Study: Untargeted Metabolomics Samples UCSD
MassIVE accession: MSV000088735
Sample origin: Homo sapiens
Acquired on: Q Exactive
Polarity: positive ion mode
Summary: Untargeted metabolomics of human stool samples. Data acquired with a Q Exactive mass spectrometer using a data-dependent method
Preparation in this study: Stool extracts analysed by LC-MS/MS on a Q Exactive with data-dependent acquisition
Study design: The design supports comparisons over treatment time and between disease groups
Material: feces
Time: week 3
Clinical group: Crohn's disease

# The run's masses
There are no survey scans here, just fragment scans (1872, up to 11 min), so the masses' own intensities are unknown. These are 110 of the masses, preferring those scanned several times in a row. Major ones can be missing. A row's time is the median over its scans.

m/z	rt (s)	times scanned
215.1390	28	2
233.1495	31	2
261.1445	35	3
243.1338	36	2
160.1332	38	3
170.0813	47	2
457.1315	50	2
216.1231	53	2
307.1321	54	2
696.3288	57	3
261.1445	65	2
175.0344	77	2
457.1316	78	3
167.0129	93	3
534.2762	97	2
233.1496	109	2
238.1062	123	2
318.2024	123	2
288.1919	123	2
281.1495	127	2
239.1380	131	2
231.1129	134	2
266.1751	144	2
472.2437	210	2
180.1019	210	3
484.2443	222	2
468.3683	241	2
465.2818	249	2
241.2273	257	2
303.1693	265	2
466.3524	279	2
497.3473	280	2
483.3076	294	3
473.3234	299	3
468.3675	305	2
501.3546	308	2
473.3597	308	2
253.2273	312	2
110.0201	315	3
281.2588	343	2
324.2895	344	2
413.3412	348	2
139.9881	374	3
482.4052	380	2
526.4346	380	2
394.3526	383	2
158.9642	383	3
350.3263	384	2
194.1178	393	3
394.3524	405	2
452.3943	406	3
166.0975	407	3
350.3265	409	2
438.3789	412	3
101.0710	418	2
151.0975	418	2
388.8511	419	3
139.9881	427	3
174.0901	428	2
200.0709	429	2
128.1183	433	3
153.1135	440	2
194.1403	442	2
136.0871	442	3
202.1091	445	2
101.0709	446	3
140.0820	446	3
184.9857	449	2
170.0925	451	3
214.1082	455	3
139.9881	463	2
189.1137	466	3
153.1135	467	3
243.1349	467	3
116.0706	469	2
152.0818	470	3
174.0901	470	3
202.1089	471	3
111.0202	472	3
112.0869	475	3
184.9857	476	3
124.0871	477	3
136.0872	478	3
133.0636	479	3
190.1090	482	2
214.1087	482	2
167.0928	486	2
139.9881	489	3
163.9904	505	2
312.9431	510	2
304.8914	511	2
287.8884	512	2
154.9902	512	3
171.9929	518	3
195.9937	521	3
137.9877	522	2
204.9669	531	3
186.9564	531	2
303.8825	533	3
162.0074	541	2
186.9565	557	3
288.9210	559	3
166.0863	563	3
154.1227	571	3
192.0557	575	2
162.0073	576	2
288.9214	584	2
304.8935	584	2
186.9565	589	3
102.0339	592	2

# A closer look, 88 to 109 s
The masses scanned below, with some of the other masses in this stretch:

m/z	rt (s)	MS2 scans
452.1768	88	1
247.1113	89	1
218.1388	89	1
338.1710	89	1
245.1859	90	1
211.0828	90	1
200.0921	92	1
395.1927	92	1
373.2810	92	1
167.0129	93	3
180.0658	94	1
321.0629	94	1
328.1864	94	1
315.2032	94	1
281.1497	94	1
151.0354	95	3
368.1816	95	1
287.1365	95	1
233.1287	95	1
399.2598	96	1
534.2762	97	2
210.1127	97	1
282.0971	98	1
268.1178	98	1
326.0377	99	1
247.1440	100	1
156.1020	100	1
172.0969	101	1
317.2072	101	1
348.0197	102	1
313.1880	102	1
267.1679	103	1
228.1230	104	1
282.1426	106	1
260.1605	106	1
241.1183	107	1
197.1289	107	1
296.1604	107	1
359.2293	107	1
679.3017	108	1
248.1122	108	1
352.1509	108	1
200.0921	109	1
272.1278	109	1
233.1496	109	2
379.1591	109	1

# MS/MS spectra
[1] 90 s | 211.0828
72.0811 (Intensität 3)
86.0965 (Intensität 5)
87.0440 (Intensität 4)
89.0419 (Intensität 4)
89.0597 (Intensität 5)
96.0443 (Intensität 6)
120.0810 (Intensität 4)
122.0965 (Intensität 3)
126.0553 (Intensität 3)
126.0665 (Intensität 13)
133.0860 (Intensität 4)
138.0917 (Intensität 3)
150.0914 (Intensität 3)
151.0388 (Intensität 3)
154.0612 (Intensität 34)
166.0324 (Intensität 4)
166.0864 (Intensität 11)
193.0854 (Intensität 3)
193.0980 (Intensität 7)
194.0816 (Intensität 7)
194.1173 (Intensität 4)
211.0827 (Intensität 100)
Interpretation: Tentatively 1,3,7-trimethyluric acid, Cn1c(=O)c2c(nc(O)n2C)n(C)c1=O (C8H10N4O3, [M+H]+). (p = 0.58).
Peaks:
  m/z 87.0440 C4H7O2+
  m/z 89.0597 C4H9O2+
  m/z 96.0443 C5H6NO+
  m/z 126.0553 C6H8NO2+
  m/z 126.0665 C5H8N3O+
  m/z 154.0612 C6H8N3O2+
  m/z 211.0827 precursor
Possible structures for C8H10N4O3 [M+H]+ (probability):
  1,3,7-trimethyluric acid, Cn1c(=O)c2c(nc(O)n2C)n(C)c1=O (58%)
  1,3,9-trimethyluric acid, Cn1c(=O)c2[nH]c(=O)n(C)c2n(C)c1=O (8%)
  other (34%)

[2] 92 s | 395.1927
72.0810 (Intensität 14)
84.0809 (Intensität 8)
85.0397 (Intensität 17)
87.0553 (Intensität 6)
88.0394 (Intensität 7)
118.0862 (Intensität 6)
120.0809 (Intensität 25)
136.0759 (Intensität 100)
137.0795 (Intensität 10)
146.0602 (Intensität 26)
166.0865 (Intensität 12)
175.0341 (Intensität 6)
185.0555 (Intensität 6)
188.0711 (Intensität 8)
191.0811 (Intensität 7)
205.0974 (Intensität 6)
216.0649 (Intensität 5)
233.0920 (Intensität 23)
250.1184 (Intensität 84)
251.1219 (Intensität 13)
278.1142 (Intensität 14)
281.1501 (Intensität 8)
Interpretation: Tentatively Asn-Tyr-Val, CC(C)C(NC(=O)C(Cc1ccc(O)cc1)NC(=O)C(N)CC(N)=O)C(=O)O or a related isomer (C18H26N4O6, [M+H]+). (p = 0.62).
Peaks:
  m/z 72.0810 C4H10N+
  m/z 84.0809 C5H10N+
  m/z 85.0397 C3H5N2O+
  m/z 87.0553 C3H7N2O+
  m/z 88.0394 C3H6NO2+
  m/z 118.0862 C5H12NO2+
  m/z 120.0809 C8H10N+
  m/z 136.0759 C8H10NO+
  m/z 146.0602 C9H8NO+
  m/z 166.0865 C9H12NO2+
  m/z 175.0341 C5H7N2O5+
  m/z 185.0555 C7H9N2O4+
  m/z 188.0711 C11H10NO2+
  m/z 191.0811 C10H11N2O2+
  m/z 205.0974 C11H13N2O2+
  m/z 216.0649 C12H10NO3+
  m/z 233.0920 C12H13N2O3+
  m/z 250.1184 C12H16N3O3+
  m/z 278.1142 C13H16N3O4+
  m/z 281.1501 C14H21N2O4+

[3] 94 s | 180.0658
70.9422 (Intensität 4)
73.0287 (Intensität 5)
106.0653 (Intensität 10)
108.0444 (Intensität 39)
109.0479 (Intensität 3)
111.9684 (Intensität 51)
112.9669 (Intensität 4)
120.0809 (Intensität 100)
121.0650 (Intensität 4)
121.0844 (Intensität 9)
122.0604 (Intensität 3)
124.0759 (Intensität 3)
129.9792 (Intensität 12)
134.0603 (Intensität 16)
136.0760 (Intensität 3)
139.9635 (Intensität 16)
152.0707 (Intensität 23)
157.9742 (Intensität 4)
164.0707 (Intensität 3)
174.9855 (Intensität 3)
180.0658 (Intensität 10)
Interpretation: Ion formula C9H10NO3+; adduct and structure open. (p = 0.99).
Peaks:
  m/z 73.0287 C3H5O2+
  m/z 106.0653 C7H8N+
  m/z 108.0444 C6H6NO+
  m/z 134.0603 C8H8NO+
  m/z 152.0707 C8H10NO2+
  m/z 180.0658 precursor
Possible structures (probability):
  2-[2-formyl-5-(hydroxymethyl)pyrrol-1-yl]propanoic acid, CC(C(=O)O)n1c(C=O)ccc1CO as [M+H-H2O]+ (in silico) (12%)
  CC1C(=O)OCc2ccc(C=O)n21 as [M+H]+ (8%)
  other (80%)

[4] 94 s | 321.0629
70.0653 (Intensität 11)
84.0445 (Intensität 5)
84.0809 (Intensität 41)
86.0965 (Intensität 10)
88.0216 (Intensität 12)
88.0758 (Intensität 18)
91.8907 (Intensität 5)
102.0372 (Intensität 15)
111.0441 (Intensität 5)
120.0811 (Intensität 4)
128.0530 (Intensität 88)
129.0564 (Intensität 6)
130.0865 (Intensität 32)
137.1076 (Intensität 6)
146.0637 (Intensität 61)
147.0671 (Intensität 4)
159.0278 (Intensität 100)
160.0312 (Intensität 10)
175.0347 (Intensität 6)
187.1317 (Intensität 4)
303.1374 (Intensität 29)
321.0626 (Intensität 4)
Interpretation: Tentatively 5'-Methylthioinosine, CSCC1OC(n2cnc3c(=O)[nH]cnc32)C(O)C1O (C11H14N4O4S, [M+Na]+). A better scan would help confirm this. (p = 0.50).
Peaks:
  m/z 70.0653 C4H8N+
  m/z 84.0445 C4H6NO+
  m/z 84.0809 C5H10N+
  m/z 86.0965 C5H12N+
  m/z 88.0216 C3H6NS+
  m/z 88.0758 C4H10NO+
  m/z 102.0372 C4H8NS+
  m/z 111.0441 C6H7O2+
  m/z 120.0811 C8H10N+
  m/z 128.0530 C6H10NS+
  m/z 130.0865 C6H12NO2+
  m/z 137.1076 C8H13N2+
  m/z 146.0637 C6H12NOS+
  m/z 159.0278 C5H4N4NaO+
  m/z 321.0626 precursor
Possible structures for C11H14N4O4S [M+Na]+ (probability):
  5'-Methylthioinosine, CSCC1OC(n2cnc3c(=O)[nH]cnc32)C(O)C1O (50%)
  CC1(n2cnc3c(=O)[nH]cnc32)OC(CO)C(O)C1S (4%)
  CSC1OC(Cn2cnc3c(=O)[nH]cnc32)C(O)C1O (3%)
  other (43%)

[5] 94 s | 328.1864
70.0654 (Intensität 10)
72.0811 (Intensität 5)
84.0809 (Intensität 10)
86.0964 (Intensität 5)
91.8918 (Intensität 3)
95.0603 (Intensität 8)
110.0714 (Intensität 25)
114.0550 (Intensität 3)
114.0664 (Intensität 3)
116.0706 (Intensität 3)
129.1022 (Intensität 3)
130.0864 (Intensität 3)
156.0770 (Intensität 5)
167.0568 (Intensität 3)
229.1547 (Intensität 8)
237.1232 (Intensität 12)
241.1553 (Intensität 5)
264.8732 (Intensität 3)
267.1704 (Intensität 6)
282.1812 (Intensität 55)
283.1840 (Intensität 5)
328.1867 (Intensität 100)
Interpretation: Likely formula C15H25N3O5 ([M+H]+, ion C15H26N3O5+). (p = 0.86). Likely class: Carboxylic acids and derivatives.
Peaks:
  m/z 70.0654 C4H8N+
  m/z 72.0811 C4H10N+
  m/z 84.0809 C5H10N+
  m/z 86.0964 C5H12N+
  m/z 95.0603 C5H7N2+
  m/z 110.0714 C5H8N3+
  m/z 114.0550 C5H8NO2+
  m/z 114.0664 C4H8N3O+
  m/z 116.0706 C5H10NO2+
  m/z 129.1022 C6H13N2O+
  m/z 130.0864 C6H12NO2+
  m/z 156.0770 C6H10N3O2+
  m/z 229.1547 C11H21N2O3+
  m/z 237.1232 C12H17N2O3+
  m/z 241.1553 C12H21N2O3+
  m/z 267.1704 C14H23N2O3+
  m/z 282.1812 C14H24N3O3+
  m/z 328.1867 precursor
Possible structures for C15H25N3O5 [M+H]+ (probability):
  O=C(CCCCCCC(O)CO)NC(Cc1cnc[nH]1)C(=O)O (in silico) (11%)
  other (89%)

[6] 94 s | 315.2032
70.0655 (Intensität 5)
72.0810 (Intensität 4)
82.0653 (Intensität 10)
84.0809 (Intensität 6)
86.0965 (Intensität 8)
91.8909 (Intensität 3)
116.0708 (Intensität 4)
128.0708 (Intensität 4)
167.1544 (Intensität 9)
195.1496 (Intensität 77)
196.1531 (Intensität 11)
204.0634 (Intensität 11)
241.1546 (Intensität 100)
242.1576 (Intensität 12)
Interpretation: Small ions: 167.1544 C10H19N2+, 86.0965 C5H12N+, 84.0809 C5H10N+, 82.0653 C5H8N+.

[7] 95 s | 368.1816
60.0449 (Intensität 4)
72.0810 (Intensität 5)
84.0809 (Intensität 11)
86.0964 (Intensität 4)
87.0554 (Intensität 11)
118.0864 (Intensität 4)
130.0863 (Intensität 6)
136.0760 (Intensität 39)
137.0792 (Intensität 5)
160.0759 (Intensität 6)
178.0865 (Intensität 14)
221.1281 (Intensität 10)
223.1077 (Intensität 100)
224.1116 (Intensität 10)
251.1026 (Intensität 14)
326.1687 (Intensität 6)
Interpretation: [M+H]+ of C17H25N3O6; probably Ser-Tyr-Val, CC(C)C(NC(=O)C(Cc1ccc(O)cc1)NC(=O)C(N)CO)C(=O)O or a near isomer. (p = 0.72).
Peaks:
  m/z 60.0449 C2H6NO+
  m/z 72.0810 C4H10N+
  m/z 84.0809 C5H10N+
  m/z 87.0554 C3H7N2O+
  m/z 118.0864 C5H12NO2+
  m/z 130.0863 C6H12NO2+
  m/z 136.0760 C8H10NO+
  m/z 160.0759 C10H10NO+
  m/z 178.0865 C10H12NO2+
  m/z 221.1281 C12H17N2O2+
  m/z 223.1077 C11H15N2O3+
  m/z 251.1026 C12H15N2O4+

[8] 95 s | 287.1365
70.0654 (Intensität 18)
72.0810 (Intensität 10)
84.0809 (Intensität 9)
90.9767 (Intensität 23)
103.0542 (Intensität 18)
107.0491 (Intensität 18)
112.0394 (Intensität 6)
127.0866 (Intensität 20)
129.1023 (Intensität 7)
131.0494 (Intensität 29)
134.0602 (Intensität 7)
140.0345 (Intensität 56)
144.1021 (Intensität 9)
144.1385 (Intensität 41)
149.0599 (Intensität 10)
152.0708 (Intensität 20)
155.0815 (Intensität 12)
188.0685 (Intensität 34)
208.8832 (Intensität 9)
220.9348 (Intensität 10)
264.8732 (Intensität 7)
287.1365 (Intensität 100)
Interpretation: Tentative composition C14H20N2NaO3+. A better scan would help confirm this. (p = 0.72).
Peaks:
  m/z 70.0654 C4H8N+
  m/z 72.0810 C4H10N+
  m/z 84.0809 C5H10N+
  m/z 103.0542 C8H7+
  m/z 107.0491 C7H7O+
  m/z 112.0394 C5H6NO2+
  m/z 127.0866 C6H11N2O+
  m/z 129.1023 C6H13N2O+
  m/z 131.0494 C9H7O+
  m/z 134.0602 C8H8NO+
  m/z 140.0345 C6H6NO3+
  m/z 144.1021 C7H14NO2+
  m/z 144.1385 C8H18NO+
  m/z 149.0599 C9H9O2+
  m/z 152.0708 C8H10NO2+
  m/z 155.0815 C7H11N2O2+
  m/z 188.0685 C9H11NNaO2+
  m/z 287.1365 precursor

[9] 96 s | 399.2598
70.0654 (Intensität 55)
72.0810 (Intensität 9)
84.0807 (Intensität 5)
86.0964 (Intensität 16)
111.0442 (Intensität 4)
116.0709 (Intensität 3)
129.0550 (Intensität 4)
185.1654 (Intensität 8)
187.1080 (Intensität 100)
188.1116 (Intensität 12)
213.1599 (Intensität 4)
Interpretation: Likely formula C19H34N4O5 ([M+H]+, ion C19H35N4O5+). (p = 0.98). Likely class: Polypeptides.
Peaks:
  m/z 70.0654 C4H8N+
  m/z 72.0810 C4H10N+
  m/z 84.0807 C5H10N+
  m/z 86.0964 C5H12N+
  m/z 185.1654 C10H21N2O+
  m/z 187.1080 C8H15N2O3+
Possible structures for C19H34N4O5 [M+H]+ (probability):
  CC(C)CC(N)C(=O)NC(C(=O)N1CCCC1C(=O)NC(C)C(=O)O)C(C)C (in silico) (6%)
  CCC(C)C(N)C(=O)NC(C(=O)N1CCCC1C(=O)NC(C)C(=O)O)C(C)C (in silico) (4%)
  CCC(C)C(NC(=O)C(N)C(C)C)C(=O)N1CCCC1C(=O)NC(C)C(=O)O (in silico) (4%)
  other (86%)

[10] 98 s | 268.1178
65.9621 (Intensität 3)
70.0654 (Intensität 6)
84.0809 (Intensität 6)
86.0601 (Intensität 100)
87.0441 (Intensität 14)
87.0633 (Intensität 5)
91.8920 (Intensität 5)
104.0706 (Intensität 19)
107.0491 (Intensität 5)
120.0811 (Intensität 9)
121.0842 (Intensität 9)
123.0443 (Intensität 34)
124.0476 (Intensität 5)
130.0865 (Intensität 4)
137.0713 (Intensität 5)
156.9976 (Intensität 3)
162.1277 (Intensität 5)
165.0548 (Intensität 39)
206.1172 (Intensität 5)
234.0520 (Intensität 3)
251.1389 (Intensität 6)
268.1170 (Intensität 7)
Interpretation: Likely formula C13H17NO5 ([M+H]+, ion C13H18NO5+). (p = 0.97). Likely class: Carboxylic acids and derivatives.
Peaks:
  m/z 70.0654 C4H8N+
  m/z 84.0809 C5H10N+
  m/z 86.0601 C4H8NO+
  m/z 87.0441 C4H7O2+
  m/z 104.0706 C4H10NO2+
  m/z 107.0491 C7H7O+
  m/z 120.0811 C8H10N+
  m/z 123.0443 C7H7O2+
  m/z 162.1277 C11H16N+
  m/z 165.0548 C9H9O3+
  m/z 206.1172 C12H16NO2+
  m/z 268.1170 precursor
Possible structures for C13H17NO5 [M+H]+ (probability):
  O=C(O)CCCNC(=O)CCc1ccc(O)c(O)c1 (in silico) (22%)
  other (78%)

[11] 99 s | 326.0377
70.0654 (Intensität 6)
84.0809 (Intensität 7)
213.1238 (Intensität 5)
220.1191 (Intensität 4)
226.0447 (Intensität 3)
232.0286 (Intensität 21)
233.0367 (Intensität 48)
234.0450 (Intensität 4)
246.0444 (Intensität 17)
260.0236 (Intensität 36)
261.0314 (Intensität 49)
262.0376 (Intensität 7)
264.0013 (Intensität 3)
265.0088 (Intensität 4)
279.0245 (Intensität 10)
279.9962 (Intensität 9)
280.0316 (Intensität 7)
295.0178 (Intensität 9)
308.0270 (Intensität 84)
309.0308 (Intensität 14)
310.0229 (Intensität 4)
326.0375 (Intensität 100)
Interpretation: [M+H]+ of C11H11N5O3S2, probably Urothion, CSc1c(C(O)CO)sc2nc3nc(N)[nH]c(=O)c3nc12. (p = 0.77). Likely class: Pteridines and derivatives.
Peaks:
  m/z 70.0654 C4H8N+
  m/z 232.0286 C9H6N5OS+
  m/z 233.0367 C9H7N5OS+•
  m/z 234.0450 C9H8N5OS+
  m/z 246.0444 C10H8N5OS+
  m/z 260.0236 C10H6N5O2S+
  m/z 261.0314 C10H7N5O2S+•
  m/z 279.0245 C10H9N5OS2+•
  m/z 279.9962 C9H6N5O2S2+
  m/z 280.0316 C10H10N5OS2+
  m/z 308.0270 C11H10N5O2S2+
  m/z 326.0375 precursor
Possible structures for C11H11N5O3S2 [M+H]+ (probability):
  Urothion, CSc1c(C(O)CO)sc2nc3nc(N)[nH]c(=O)c3nc12 (77%)
  other (23%)

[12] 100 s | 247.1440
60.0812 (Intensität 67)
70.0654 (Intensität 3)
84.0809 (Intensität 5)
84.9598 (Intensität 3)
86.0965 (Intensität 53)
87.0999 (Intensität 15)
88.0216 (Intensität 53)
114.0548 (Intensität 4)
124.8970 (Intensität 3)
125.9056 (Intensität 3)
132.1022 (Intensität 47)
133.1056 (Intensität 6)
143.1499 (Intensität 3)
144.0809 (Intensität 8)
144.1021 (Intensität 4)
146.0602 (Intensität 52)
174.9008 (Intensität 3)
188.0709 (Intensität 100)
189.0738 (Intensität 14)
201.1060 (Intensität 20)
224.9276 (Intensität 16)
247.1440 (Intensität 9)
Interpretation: C14H19N2O2, seen as [M]+; assigned to Hypaphorine, C[N+](C)(C)C(Cc1c[nH]c2ccccc12)C(=O)O. (p = 0.95). Likely class: Carboxylic acids and derivatives.
Peaks:
  m/z 60.0812 C3H10N+ protonated trimethylamine
  m/z 84.0809 C5H10N+
  m/z 86.0965 C5H12N+
  m/z 132.1022 C6H14NO2+
  m/z 144.0809 C10H10N+
  m/z 144.1021 C7H14NO2+
  m/z 146.0602 C9H8NO+
  m/z 188.0709 C11H10NO2+
  m/z 247.1440 precursor
Possible structures for C14H19N2O2 [M]+ (probability):
  Hypaphorine, C[N+](C)(C)C(Cc1c[nH]c2ccccc12)C(=O)O (95%)
  other (5%)

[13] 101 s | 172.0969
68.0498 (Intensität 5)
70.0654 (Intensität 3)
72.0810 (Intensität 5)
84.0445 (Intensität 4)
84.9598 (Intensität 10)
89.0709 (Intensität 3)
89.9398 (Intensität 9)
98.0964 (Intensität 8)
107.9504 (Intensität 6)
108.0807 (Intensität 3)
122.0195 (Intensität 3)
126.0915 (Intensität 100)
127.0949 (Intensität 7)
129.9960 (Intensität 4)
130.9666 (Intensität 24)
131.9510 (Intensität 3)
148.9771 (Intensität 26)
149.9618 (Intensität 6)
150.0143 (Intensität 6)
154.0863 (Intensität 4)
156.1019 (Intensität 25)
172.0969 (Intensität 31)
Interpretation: Ion formula C8H14NO3+; adduct and structure open. (p = 0.98).
Peaks:
  m/z 68.0498 C4H6N+
  m/z 72.0810 C4H10N+
  m/z 98.0964 C6H12N+
  m/z 126.0915 C7H12NO+
  m/z 172.0969 precursor

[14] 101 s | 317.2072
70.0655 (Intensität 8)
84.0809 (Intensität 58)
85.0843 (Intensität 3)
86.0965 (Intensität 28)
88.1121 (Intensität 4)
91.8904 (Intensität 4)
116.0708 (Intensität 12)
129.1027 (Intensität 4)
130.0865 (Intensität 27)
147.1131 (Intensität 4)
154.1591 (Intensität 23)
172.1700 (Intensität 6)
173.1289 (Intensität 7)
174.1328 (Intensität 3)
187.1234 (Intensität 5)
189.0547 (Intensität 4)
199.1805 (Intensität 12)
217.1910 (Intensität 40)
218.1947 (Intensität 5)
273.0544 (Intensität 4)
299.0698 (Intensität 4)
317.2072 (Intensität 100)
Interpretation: Likely formula C15H28N2O5 ([M+H]+, ion C15H29N2O5+). (p = 0.82).
Peaks:
  m/z 70.0655 C4H8N+
  m/z 84.0809 C5H10N+
  m/z 86.0965 C5H12N+
  m/z 88.1121 C5H14N+
  m/z 116.0708 C5H10NO2+
  m/z 129.1027 C6H13N2O+
  m/z 130.0865 C6H12NO2+
  m/z 147.1131 C6H15N2O2+
  m/z 154.1591 C10H20N+
  m/z 172.1700 C10H22NO+
  m/z 173.1289 C8H17N2O2+
  m/z 187.1234 C12H15N2+
  m/z 199.1805 C11H23N2O+
  m/z 217.1910 C11H25N2O2+
  m/z 317.2072 precursor

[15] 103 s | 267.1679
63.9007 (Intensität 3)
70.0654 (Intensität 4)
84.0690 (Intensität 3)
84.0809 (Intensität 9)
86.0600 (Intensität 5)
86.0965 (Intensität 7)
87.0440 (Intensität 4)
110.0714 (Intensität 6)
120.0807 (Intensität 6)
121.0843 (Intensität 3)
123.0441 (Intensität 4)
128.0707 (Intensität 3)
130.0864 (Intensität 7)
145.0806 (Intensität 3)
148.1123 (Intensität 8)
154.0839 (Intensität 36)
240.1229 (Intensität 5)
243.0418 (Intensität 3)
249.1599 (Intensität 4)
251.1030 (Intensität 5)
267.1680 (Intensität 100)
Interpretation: Tentatively Leucylleucine, CC(C)CC(N)C(=O)NC(CC(C)C)C(=O)O or a related isomer (C12H24N2O3, [M+Na]+). (p = 0.53). Likely class: Carboxylic acids and derivatives.
Peaks:
  m/z 70.0654 C4H8N+
  m/z 84.0809 C5H10N+
  m/z 86.0600 C4H8NO+
  m/z 86.0965 C5H12N+
  m/z 87.0440 C4H7O2+
  m/z 120.0807 C8H10N+
  m/z 123.0441 C7H7O2+
  m/z 128.0707 C6H10NO2+
  m/z 130.0864 C6H12NO2+
  m/z 148.1123 C10H14N+
  m/z 154.0839 C6H13NNaO2+
  m/z 267.1680 precursor
Possible structures for C12H24N2O3 [M+Na]+ (probability):
  Leucylleucine, CC(C)CC(N)C(=O)NC(CC(C)C)C(=O)O (22%)
  Isoleucylisoleucine, CCC(C)C(N)C(=O)NC(C(=O)O)C(C)CC (9%)
  H-Ile-Leu-OH, CCC(C)C(N)C(=O)NC(CC(C)C)C(=O)O (9%)
  H-Leu-Ile-OH, CCC(C)C(NC(=O)C(N)CC(C)C)C(=O)O (4%)
  other (56%)

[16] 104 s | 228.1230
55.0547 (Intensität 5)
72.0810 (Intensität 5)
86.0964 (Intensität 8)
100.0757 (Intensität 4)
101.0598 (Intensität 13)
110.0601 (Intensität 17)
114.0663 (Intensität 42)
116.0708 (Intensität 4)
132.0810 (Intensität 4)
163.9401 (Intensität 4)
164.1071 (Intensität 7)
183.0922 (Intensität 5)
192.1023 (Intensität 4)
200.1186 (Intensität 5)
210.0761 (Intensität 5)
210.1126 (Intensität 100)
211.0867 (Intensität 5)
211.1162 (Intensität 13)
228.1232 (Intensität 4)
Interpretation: Likely formula C11H17NO4 ([M+H]+, ion C11H18NO4+). (p = 0.92).
Peaks:
  m/z 55.0547 C4H7+
  m/z 72.0810 C4H10N+
  m/z 86.0964 C5H12N+
  m/z 101.0598 C5H9O2+
  m/z 110.0601 C6H8NO+
  m/z 132.0810 C9H10N+
  m/z 164.1071 C10H14NO+
  m/z 210.1126 C11H16NO3+
  m/z 228.1232 precursor

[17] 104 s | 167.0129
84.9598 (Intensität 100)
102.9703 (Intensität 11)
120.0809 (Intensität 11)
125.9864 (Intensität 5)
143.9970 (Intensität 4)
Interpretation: Probably not a sample metabolite as such: calcium adduct ion, CaC5H7N2O2+. (p = 0.86)

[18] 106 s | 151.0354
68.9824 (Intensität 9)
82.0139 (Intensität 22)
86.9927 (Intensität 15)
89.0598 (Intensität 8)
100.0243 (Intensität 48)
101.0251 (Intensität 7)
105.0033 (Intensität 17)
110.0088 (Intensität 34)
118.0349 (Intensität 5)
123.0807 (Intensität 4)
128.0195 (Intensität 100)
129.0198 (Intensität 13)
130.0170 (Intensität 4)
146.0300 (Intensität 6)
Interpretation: Probably not a sample metabolite as such: magnesium adduct ion, MgC5H7N2O2+. (p = 0.79)

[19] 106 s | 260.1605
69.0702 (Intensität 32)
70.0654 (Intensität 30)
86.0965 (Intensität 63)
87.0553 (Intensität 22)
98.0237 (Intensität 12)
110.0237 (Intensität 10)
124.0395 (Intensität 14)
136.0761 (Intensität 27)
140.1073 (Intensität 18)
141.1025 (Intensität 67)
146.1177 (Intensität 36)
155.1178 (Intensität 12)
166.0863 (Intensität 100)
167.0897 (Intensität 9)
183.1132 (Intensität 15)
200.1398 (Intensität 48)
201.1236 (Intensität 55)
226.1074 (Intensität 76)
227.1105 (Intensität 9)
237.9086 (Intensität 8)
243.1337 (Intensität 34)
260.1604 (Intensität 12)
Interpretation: Likely formula C11H21N3O4 ([M+H]+, ion C11H22N3O4+). (p = 0.99). Likely class: Carboxylic acids and derivatives.
Peaks:
  m/z 69.0702 C5H9+
  m/z 70.0654 C4H8N+
  m/z 86.0965 C5H12N+
  m/z 87.0553 C3H7N2O+
  m/z 98.0237 C4H4NO2+
  m/z 110.0237 C5H4NO2+
  m/z 124.0395 C6H6NO2+
  m/z 136.0761 C8H10NO+
  m/z 140.1073 C8H14NO+
  m/z 141.1025 C7H13N2O+
  m/z 146.1177 C7H16NO2+
  m/z 155.1178 C8H15N2O+
  m/z 166.0863 C9H12NO2+
  m/z 183.1132 C9H15N2O2+
  m/z 200.1398 C9H18N3O2+
  m/z 201.1236 C9H17N2O3+
  m/z 243.1337 C11H19N2O4+
  m/z 260.1604 precursor
Possible structures for C11H21N3O4 [M+H]+ (probability):
  CCC(C)C(NC(=O)C(N)CC(N)=O)C(=O)OC (in silico) (10%)
  other (90%)

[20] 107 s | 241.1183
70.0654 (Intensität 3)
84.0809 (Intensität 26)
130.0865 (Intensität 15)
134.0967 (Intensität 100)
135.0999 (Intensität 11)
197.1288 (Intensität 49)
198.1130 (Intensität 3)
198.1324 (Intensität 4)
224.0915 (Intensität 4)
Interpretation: Likely formula C11H16N2O4 ([M+H]+, ion C11H17N2O4+). (p = 0.91). Likely class: Carboxylic acids and derivatives.
Peaks:
  m/z 84.0809 C5H10N+
  m/z 130.0865 C6H12NO2+
  m/z 134.0967 C9H12N+
  m/z 197.1288 C10H17N2O2+
  m/z 224.0915 C11H14NO4+
Possible structures for C11H16N2O4 [M+H]+ (probability):
  NC(CCCCn1cccc1C(=O)O)C(=O)O (in silico) (12%)
  other (88%)

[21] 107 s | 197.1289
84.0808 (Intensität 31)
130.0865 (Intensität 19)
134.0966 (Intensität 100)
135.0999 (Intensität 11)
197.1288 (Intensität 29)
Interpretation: Ion formula C10H17N2O2+; adduct and structure open. (p = 1.00). Likely class: Carboxylic acids and derivatives. May be an in-source fragment.
Peaks:
  m/z 84.0808 C5H10N+
  m/z 130.0865 C6H12NO2+
  m/z 134.0966 C9H12N+
  m/z 197.1288 precursor

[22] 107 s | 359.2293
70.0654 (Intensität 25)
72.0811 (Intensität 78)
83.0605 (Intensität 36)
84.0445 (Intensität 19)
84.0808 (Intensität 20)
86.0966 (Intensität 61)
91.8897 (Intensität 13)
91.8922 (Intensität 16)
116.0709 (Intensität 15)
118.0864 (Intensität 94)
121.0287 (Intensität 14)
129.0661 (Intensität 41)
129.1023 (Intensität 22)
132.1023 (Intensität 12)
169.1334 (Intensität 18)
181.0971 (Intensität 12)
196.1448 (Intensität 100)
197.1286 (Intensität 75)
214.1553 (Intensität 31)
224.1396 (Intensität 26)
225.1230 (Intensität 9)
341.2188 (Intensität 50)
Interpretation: Likely formula C16H30N4O5 ([M+H]+, ion C16H31N4O5+). (p = 0.97).
Peaks:
  m/z 70.0654 C4H8N+
  m/z 72.0811 C4H10N+
  m/z 83.0605 C4H7N2+
  m/z 84.0445 C4H6NO+
  m/z 84.0808 C5H10N+
  m/z 86.0966 C5H12N+
  m/z 116.0709 C5H10NO2+
  m/z 118.0864 C5H12NO2+
  m/z 121.0287 C7H5O2+
  m/z 129.0661 C5H9N2O2+
  m/z 129.1023 C6H13N2O+
  m/z 132.1023 C6H14NO2+
  m/z 169.1334 C9H17N2O+
  m/z 181.0971 C9H13N2O2+
  m/z 196.1448 C10H18N3O+
  m/z 197.1286 C10H17N2O2+
  m/z 214.1553 C10H20N3O2+
  m/z 224.1396 C11H18N3O2+
  m/z 225.1230 C11H17N2O3+
  m/z 341.2188 C16H29N4O4+
Possible structures for C16H30N4O5 [M+H]+ (probability):
  Gln-Leu-Val, CC(C)CC(NC(=O)C(N)CCC(N)=O)C(=O)NC(C(=O)O)C(C)C (12%)
  Gln-Ile-Val, CCC(C)C(NC(=O)C(N)CCC(N)=O)C(=O)NC(C(=O)O)C(C)C (8%)
  other (80%)

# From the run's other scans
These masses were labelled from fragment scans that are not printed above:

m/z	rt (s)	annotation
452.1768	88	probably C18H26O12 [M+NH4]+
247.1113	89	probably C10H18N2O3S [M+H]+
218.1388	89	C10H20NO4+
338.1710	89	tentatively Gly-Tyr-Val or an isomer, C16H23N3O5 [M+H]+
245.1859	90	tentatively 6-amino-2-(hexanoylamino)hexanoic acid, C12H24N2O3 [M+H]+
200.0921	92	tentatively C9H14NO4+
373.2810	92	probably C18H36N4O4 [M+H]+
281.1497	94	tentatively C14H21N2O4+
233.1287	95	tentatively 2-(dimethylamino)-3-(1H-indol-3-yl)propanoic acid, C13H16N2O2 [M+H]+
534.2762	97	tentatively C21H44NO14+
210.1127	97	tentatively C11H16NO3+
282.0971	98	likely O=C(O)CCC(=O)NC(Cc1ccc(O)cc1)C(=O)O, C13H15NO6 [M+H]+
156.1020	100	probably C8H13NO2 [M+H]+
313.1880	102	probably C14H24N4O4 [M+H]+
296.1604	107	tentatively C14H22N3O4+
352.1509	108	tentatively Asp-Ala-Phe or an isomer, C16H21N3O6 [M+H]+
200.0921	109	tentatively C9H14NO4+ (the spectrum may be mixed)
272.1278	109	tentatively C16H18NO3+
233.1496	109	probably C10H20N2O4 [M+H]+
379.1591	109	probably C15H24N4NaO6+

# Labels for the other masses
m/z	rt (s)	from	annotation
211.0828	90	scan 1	tentatively 1,3,7-trimethyluric acid, C8H10N4O3 [M+H]+
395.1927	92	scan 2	tentatively Asn-Tyr-Val or an isomer, C18H26N4O6 [M+H]+
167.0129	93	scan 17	probably a calcium adduct ion
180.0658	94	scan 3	C9H10NO3+
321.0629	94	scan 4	tentatively 5'-Methylthioinosine, C11H14N4O4S [M+Na]+
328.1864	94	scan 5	probably C15H25N3O5 [M+H]+
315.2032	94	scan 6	no label
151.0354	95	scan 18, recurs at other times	probably a magnesium adduct ion (perhaps background, or a peak's tail)
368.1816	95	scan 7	likely Ser-Tyr-Val or an isomer, C17H25N3O6 [M+H]+
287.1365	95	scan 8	tentatively C14H20N2NaO3+
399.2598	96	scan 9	probably C19H34N4O5 [M+H]+
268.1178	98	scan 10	probably C13H17NO5 [M+H]+
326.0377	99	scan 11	likely Urothion, C11H11N5O3S2 [M+H]+
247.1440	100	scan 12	Hypaphorine, C14H19N2O2 [M]+
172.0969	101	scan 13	C8H14NO3+
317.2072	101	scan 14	probably C15H28N2O5 [M+H]+
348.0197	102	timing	probably [M+Na]+ of the molecule that gives 326.0377 (likely Urothion)
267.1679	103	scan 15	tentatively Leucylleucine or an isomer, C12H24N2O3 [M+Na]+
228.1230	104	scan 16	probably C11H17NO4 [M+H]+
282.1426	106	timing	probably [M+Na]+ of the molecule that gives 260.1605 (C11H21N3O4)
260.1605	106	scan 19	probably C11H21N3O4 [M+H]+
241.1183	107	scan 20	probably C11H16N2O4 [M+H]+
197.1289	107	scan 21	C10H17N2O2+
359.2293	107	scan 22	probably C16H30N4O5 [M+H]+
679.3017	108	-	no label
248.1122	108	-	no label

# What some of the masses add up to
- At 99 s, 2 masses probably come from one molecule, likely Urothion (C11H11N5O3S2): 326.0377 [M+H]+ and 348.0197 [M+Na]+.
- At 106 s, 2 masses probably come from one molecule, C11H21N3O4: 260.1605 [M+H]+ and 282.1426 [M+Na]+.